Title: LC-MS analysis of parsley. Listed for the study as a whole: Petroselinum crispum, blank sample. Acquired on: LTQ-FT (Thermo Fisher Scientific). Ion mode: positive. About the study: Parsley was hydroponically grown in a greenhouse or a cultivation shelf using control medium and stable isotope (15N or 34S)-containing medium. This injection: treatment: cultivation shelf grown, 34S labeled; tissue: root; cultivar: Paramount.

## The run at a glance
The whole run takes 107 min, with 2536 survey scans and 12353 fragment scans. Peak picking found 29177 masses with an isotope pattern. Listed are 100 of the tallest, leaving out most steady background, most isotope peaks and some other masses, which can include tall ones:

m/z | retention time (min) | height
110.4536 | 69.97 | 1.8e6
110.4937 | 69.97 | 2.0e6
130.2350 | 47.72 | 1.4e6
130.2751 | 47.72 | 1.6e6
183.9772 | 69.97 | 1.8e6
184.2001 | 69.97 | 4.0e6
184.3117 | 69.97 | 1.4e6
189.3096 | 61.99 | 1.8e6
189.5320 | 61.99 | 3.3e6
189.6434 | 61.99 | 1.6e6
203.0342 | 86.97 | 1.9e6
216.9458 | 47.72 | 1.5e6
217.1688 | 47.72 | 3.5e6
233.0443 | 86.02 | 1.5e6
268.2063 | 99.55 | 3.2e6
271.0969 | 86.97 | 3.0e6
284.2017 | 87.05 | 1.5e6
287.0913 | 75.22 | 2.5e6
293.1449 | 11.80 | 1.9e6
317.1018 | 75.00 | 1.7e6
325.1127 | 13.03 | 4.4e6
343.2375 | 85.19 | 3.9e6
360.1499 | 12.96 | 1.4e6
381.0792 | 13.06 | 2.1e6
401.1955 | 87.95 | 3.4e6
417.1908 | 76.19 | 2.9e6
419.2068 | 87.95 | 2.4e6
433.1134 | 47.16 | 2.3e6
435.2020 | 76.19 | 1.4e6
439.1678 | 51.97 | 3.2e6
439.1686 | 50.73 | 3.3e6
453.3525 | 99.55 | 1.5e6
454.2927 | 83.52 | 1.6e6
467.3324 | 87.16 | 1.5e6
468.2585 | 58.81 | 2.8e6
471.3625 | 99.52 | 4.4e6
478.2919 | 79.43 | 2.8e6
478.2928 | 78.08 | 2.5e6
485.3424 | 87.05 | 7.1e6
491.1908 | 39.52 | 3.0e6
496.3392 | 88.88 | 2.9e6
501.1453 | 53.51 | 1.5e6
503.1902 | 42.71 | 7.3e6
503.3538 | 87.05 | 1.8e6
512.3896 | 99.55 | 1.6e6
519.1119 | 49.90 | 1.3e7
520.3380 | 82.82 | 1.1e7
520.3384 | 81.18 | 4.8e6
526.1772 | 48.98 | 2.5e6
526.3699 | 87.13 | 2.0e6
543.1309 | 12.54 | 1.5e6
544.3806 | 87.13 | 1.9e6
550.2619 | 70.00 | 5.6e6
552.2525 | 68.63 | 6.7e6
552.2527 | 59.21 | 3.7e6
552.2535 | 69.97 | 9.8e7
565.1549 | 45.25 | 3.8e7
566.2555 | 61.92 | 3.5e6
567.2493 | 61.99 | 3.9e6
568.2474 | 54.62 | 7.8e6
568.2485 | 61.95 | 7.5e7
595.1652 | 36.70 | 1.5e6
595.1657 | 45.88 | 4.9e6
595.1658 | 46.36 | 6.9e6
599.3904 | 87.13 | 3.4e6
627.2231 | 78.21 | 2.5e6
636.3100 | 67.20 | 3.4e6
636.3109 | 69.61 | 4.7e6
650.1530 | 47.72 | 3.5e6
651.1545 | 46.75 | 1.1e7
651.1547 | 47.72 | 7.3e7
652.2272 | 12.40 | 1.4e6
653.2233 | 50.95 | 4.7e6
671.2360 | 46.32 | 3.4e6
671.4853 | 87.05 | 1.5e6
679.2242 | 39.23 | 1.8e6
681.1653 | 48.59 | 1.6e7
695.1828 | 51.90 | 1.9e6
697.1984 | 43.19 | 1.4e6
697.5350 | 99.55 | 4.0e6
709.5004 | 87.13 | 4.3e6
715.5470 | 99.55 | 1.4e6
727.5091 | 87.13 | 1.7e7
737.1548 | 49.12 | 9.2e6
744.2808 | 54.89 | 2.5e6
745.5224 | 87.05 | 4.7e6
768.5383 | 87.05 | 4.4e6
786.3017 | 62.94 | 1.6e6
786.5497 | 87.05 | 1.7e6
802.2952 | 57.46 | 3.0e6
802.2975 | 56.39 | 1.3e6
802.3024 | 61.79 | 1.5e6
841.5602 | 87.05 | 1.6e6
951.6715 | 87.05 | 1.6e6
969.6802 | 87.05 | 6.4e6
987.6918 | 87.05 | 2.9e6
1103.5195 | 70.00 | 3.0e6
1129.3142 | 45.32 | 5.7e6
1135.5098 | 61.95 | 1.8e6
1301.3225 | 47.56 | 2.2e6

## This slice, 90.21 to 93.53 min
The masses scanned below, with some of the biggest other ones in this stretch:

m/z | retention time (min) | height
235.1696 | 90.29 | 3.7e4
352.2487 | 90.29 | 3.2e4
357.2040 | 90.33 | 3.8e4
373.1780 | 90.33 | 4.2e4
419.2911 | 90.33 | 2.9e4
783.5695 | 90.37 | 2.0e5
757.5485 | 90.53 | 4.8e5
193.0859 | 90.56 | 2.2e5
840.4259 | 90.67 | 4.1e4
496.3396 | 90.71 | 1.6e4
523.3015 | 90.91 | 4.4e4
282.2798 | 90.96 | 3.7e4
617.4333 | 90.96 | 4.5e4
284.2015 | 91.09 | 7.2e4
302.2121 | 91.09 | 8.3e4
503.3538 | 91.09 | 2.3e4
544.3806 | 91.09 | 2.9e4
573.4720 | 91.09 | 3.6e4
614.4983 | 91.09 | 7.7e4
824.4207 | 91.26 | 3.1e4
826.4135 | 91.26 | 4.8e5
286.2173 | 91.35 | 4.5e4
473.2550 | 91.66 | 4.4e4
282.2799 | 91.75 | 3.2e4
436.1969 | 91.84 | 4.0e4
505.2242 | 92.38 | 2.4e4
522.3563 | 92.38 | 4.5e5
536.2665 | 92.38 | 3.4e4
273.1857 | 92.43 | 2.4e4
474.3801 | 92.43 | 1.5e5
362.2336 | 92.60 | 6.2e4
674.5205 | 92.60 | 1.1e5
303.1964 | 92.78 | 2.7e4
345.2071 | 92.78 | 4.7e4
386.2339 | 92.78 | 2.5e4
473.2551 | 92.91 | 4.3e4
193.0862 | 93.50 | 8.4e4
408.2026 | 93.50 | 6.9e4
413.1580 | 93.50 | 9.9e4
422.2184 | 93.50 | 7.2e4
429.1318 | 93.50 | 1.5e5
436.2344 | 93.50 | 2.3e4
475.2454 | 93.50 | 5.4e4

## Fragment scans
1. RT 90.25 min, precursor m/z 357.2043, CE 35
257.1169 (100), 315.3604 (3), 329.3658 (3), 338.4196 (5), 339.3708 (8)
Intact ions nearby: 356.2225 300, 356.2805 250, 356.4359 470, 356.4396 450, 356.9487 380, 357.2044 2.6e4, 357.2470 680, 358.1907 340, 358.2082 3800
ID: Candidate ion formulas, none certain: C22H29O4+ 0.21. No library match.

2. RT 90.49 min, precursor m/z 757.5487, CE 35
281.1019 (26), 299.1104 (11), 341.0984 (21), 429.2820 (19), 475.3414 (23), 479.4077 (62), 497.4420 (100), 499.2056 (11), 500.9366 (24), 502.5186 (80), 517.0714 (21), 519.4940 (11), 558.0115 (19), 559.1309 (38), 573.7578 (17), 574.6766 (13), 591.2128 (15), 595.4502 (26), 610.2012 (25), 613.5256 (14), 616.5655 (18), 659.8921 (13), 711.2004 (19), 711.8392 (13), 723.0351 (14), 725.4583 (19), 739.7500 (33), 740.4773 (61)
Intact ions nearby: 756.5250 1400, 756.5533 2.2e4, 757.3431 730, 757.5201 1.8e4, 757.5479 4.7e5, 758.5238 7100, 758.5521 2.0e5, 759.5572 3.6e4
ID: Ion formula probably C41H78N2O8P+.

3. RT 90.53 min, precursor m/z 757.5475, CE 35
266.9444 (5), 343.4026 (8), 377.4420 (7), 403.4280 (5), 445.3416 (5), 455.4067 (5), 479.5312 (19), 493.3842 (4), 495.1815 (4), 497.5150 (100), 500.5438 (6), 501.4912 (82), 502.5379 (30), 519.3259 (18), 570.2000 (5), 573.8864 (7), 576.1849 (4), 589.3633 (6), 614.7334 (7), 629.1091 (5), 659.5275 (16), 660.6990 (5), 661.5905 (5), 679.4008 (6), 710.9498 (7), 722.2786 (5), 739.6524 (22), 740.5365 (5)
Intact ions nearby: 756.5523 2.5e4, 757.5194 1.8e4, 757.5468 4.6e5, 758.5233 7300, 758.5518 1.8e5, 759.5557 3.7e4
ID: Candidate ion formulas, none certain: C41H78N2O8P+ 0.25. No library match.

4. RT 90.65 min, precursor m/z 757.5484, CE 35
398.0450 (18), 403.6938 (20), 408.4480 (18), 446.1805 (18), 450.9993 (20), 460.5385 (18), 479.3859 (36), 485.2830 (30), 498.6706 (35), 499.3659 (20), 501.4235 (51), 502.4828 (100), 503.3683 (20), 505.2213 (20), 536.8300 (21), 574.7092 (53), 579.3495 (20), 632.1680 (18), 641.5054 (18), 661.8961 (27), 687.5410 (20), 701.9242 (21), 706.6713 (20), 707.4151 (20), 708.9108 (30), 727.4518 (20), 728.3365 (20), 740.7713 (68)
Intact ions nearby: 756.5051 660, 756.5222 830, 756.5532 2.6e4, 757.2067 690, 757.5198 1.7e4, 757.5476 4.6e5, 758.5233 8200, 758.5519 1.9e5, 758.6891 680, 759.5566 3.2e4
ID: A weak lead: PE 36:4, C41H74NO8P, [M+NH4]+. Much of the strong signal is not assigned to this ion.

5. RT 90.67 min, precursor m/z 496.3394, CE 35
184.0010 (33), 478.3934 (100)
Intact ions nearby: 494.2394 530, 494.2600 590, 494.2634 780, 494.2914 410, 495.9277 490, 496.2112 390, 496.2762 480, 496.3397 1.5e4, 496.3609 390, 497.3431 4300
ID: Ion formula probably C24H51NO7P+. Much of the strong signal is not assigned to this ion.

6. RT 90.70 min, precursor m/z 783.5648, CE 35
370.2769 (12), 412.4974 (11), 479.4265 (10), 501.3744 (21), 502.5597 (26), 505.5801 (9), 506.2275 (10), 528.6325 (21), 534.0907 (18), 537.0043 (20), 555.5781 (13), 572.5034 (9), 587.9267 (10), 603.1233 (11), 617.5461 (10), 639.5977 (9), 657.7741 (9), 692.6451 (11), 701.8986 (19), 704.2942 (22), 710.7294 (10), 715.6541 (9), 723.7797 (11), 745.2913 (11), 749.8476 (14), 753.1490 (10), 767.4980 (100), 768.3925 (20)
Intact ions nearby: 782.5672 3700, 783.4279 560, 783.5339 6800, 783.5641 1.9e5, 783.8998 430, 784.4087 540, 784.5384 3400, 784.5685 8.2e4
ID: Ion formula probably C43H80N2O8P+. Much of the strong signal is not assigned to this ion.

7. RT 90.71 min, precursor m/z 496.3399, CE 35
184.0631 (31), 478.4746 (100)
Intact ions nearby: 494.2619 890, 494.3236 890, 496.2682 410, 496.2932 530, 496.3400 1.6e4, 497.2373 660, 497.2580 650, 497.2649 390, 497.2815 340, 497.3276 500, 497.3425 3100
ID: Composition C24H51NO7P+; not identified further. Much of the strong signal is not assigned to this ion.

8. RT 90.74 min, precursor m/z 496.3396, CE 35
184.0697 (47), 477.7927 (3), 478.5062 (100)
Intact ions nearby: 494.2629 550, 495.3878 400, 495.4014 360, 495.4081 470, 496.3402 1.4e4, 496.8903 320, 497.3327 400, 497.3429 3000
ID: Ion formula probably C24H51NO7P+. Much of the strong signal is not assigned to this ion.

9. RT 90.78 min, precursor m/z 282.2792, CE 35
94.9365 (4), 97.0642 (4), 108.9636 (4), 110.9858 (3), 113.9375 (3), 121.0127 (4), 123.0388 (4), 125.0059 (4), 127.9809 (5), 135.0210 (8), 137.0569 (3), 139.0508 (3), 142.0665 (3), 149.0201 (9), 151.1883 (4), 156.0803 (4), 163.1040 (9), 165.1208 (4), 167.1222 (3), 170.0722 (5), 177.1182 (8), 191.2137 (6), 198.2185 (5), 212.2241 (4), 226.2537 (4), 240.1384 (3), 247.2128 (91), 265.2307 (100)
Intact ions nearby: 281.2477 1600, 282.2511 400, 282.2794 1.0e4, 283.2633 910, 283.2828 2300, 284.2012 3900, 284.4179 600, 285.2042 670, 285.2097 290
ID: Ion formula probably C18H36NO+. Much of the strong signal is not assigned to this ion.

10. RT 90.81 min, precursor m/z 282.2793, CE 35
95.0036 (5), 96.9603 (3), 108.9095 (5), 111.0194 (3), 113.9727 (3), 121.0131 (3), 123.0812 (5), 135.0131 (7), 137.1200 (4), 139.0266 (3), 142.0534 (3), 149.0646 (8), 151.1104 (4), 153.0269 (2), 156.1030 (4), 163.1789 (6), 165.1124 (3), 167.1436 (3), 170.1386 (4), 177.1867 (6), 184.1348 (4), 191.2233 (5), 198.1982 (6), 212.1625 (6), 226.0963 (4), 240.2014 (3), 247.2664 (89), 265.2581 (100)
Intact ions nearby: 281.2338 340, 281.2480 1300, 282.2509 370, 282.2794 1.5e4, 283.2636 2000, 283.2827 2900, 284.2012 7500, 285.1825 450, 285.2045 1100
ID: Ion formula probably C18H36NO+. This scan alone may not settle the call. Much of the strong signal is not assigned to this ion.

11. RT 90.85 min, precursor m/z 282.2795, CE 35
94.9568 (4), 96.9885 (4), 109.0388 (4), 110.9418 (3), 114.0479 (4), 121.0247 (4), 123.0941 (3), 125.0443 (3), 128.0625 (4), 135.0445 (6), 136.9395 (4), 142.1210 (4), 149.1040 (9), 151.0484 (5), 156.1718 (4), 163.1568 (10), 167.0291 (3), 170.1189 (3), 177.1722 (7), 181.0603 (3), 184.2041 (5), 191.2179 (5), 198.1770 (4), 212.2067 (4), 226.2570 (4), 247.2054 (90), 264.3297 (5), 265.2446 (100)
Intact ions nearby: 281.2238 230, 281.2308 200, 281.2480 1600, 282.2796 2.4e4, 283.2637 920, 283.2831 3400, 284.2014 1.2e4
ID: Ion formula probably C18H36NO+. This scan alone may not settle the call. Much of the strong signal is not assigned to this ion.

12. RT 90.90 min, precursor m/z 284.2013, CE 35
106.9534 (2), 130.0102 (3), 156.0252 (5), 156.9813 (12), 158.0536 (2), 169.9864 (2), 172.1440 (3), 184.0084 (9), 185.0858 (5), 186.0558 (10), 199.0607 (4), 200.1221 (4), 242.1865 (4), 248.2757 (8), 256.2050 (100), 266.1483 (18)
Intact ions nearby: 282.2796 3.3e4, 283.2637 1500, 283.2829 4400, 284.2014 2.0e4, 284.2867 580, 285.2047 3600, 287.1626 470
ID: Candidate ion formulas, none certain: C19H26NO+ 0.22. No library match.

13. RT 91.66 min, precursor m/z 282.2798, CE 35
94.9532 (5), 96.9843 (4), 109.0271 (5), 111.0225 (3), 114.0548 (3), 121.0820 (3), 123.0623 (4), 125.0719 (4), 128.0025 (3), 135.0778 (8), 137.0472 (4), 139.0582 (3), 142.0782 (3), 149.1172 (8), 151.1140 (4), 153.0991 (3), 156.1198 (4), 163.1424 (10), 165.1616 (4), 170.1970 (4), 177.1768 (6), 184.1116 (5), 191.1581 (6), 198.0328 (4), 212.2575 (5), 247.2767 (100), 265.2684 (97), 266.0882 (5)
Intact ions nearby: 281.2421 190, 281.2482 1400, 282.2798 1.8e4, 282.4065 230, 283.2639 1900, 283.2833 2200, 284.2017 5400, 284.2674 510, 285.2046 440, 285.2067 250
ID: Ion formula probably C18H36NO+. This scan alone may not settle the call. Much of the strong signal is not assigned to this ion.

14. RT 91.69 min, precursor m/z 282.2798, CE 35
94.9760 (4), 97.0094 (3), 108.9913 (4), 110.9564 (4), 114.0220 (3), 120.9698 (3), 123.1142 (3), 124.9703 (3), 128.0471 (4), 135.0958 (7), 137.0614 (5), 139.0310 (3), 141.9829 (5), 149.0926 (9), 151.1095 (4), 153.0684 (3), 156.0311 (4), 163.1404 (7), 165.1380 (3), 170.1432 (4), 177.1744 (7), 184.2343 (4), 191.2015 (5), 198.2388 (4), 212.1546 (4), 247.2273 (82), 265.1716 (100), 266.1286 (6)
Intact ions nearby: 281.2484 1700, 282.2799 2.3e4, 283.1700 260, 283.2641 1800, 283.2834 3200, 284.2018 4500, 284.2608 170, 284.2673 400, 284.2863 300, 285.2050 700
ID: Ion formula probably C18H36NO+. This scan alone may not settle the call. Much of the strong signal is not assigned to this ion.

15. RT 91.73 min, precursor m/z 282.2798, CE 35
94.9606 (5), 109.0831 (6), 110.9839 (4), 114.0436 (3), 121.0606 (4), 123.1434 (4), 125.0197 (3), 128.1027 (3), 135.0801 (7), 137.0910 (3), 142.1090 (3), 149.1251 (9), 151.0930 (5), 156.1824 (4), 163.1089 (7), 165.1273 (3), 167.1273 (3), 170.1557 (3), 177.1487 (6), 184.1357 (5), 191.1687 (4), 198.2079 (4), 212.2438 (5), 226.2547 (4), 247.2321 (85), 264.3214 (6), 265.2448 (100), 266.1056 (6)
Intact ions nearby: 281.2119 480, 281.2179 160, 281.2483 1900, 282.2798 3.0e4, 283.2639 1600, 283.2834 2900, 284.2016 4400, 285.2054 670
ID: Ion formula probably C18H36NO+. This scan alone may not settle the call. Much of the strong signal is not assigned to this ion.

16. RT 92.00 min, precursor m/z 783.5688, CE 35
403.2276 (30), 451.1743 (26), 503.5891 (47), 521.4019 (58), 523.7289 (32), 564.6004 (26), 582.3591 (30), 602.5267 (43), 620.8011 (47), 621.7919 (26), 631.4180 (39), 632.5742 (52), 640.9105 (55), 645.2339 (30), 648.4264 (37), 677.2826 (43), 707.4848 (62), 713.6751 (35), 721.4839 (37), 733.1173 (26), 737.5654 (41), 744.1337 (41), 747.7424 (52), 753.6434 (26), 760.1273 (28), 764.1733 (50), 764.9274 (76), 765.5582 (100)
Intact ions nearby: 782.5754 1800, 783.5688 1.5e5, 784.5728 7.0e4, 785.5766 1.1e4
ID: Precursor loses H2O to 765.5582, CH2O2 to 737.5654. No confident formula. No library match.

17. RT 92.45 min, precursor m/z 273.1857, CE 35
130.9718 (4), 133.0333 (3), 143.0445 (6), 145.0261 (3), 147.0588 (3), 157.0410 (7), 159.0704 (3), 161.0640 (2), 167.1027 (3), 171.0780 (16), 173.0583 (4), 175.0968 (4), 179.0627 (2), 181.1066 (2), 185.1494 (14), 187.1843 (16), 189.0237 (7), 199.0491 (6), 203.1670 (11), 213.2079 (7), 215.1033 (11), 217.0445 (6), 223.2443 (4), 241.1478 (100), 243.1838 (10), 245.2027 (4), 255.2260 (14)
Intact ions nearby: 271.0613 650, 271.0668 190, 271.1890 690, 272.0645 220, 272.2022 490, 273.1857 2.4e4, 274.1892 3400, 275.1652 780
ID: Precursor loses C3H2O3 to 187.1843. No confident formula. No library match.

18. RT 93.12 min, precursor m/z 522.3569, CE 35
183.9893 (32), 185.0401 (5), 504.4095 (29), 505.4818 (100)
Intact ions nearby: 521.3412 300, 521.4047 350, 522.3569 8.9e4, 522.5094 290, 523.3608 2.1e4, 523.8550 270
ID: Ion formula probably C26H53NO7P+. This scan alone may not settle the call. Much of the strong signal is not assigned to this ion.

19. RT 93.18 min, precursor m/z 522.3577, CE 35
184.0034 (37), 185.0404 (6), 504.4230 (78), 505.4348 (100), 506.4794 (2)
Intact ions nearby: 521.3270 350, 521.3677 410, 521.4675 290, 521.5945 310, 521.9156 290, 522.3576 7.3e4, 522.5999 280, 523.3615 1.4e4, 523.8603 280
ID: Ion formula probably C26H53NO7P+. This scan alone may not settle the call. Much of the strong signal is not assigned to this ion.

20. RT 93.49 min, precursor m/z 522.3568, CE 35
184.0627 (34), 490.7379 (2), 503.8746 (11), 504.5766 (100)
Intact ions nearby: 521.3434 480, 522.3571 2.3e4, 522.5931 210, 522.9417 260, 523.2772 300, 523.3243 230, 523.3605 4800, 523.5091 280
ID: Ion formula probably C26H53NO7P+. This scan alone may not settle the call. Much of the strong signal is not assigned to this ion.

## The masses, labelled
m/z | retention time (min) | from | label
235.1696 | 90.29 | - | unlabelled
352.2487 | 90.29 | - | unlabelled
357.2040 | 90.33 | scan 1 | unlabelled
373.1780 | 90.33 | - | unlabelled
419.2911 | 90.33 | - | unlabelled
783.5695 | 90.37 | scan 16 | unlabelled
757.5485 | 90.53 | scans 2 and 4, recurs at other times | tentatively PE 36:4, C41H74NO8P [M+NH4]+ (the spectrum may be mixed) (perhaps background, or a peak's tail)
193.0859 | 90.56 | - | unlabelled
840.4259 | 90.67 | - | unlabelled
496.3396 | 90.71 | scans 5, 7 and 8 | tentatively C24H51NO7P+ (the spectrum may be mixed)
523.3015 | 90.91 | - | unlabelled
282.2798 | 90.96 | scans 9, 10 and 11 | tentatively C18H36NO+ (the spectrum may be mixed)
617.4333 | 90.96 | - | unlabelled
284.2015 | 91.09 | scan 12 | unlabelled
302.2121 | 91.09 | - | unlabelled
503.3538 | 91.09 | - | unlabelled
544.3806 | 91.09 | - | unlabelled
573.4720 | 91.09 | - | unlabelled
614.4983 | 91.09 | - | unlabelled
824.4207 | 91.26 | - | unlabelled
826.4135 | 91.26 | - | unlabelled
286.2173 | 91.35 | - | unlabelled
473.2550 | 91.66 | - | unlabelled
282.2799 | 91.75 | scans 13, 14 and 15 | tentatively C18H36NO+ (the spectrum may be mixed)
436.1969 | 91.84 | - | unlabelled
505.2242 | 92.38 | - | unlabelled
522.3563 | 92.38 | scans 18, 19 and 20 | tentatively C26H53NO7P+ (the spectrum may be mixed)
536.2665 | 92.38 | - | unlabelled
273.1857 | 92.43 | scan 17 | unlabelled
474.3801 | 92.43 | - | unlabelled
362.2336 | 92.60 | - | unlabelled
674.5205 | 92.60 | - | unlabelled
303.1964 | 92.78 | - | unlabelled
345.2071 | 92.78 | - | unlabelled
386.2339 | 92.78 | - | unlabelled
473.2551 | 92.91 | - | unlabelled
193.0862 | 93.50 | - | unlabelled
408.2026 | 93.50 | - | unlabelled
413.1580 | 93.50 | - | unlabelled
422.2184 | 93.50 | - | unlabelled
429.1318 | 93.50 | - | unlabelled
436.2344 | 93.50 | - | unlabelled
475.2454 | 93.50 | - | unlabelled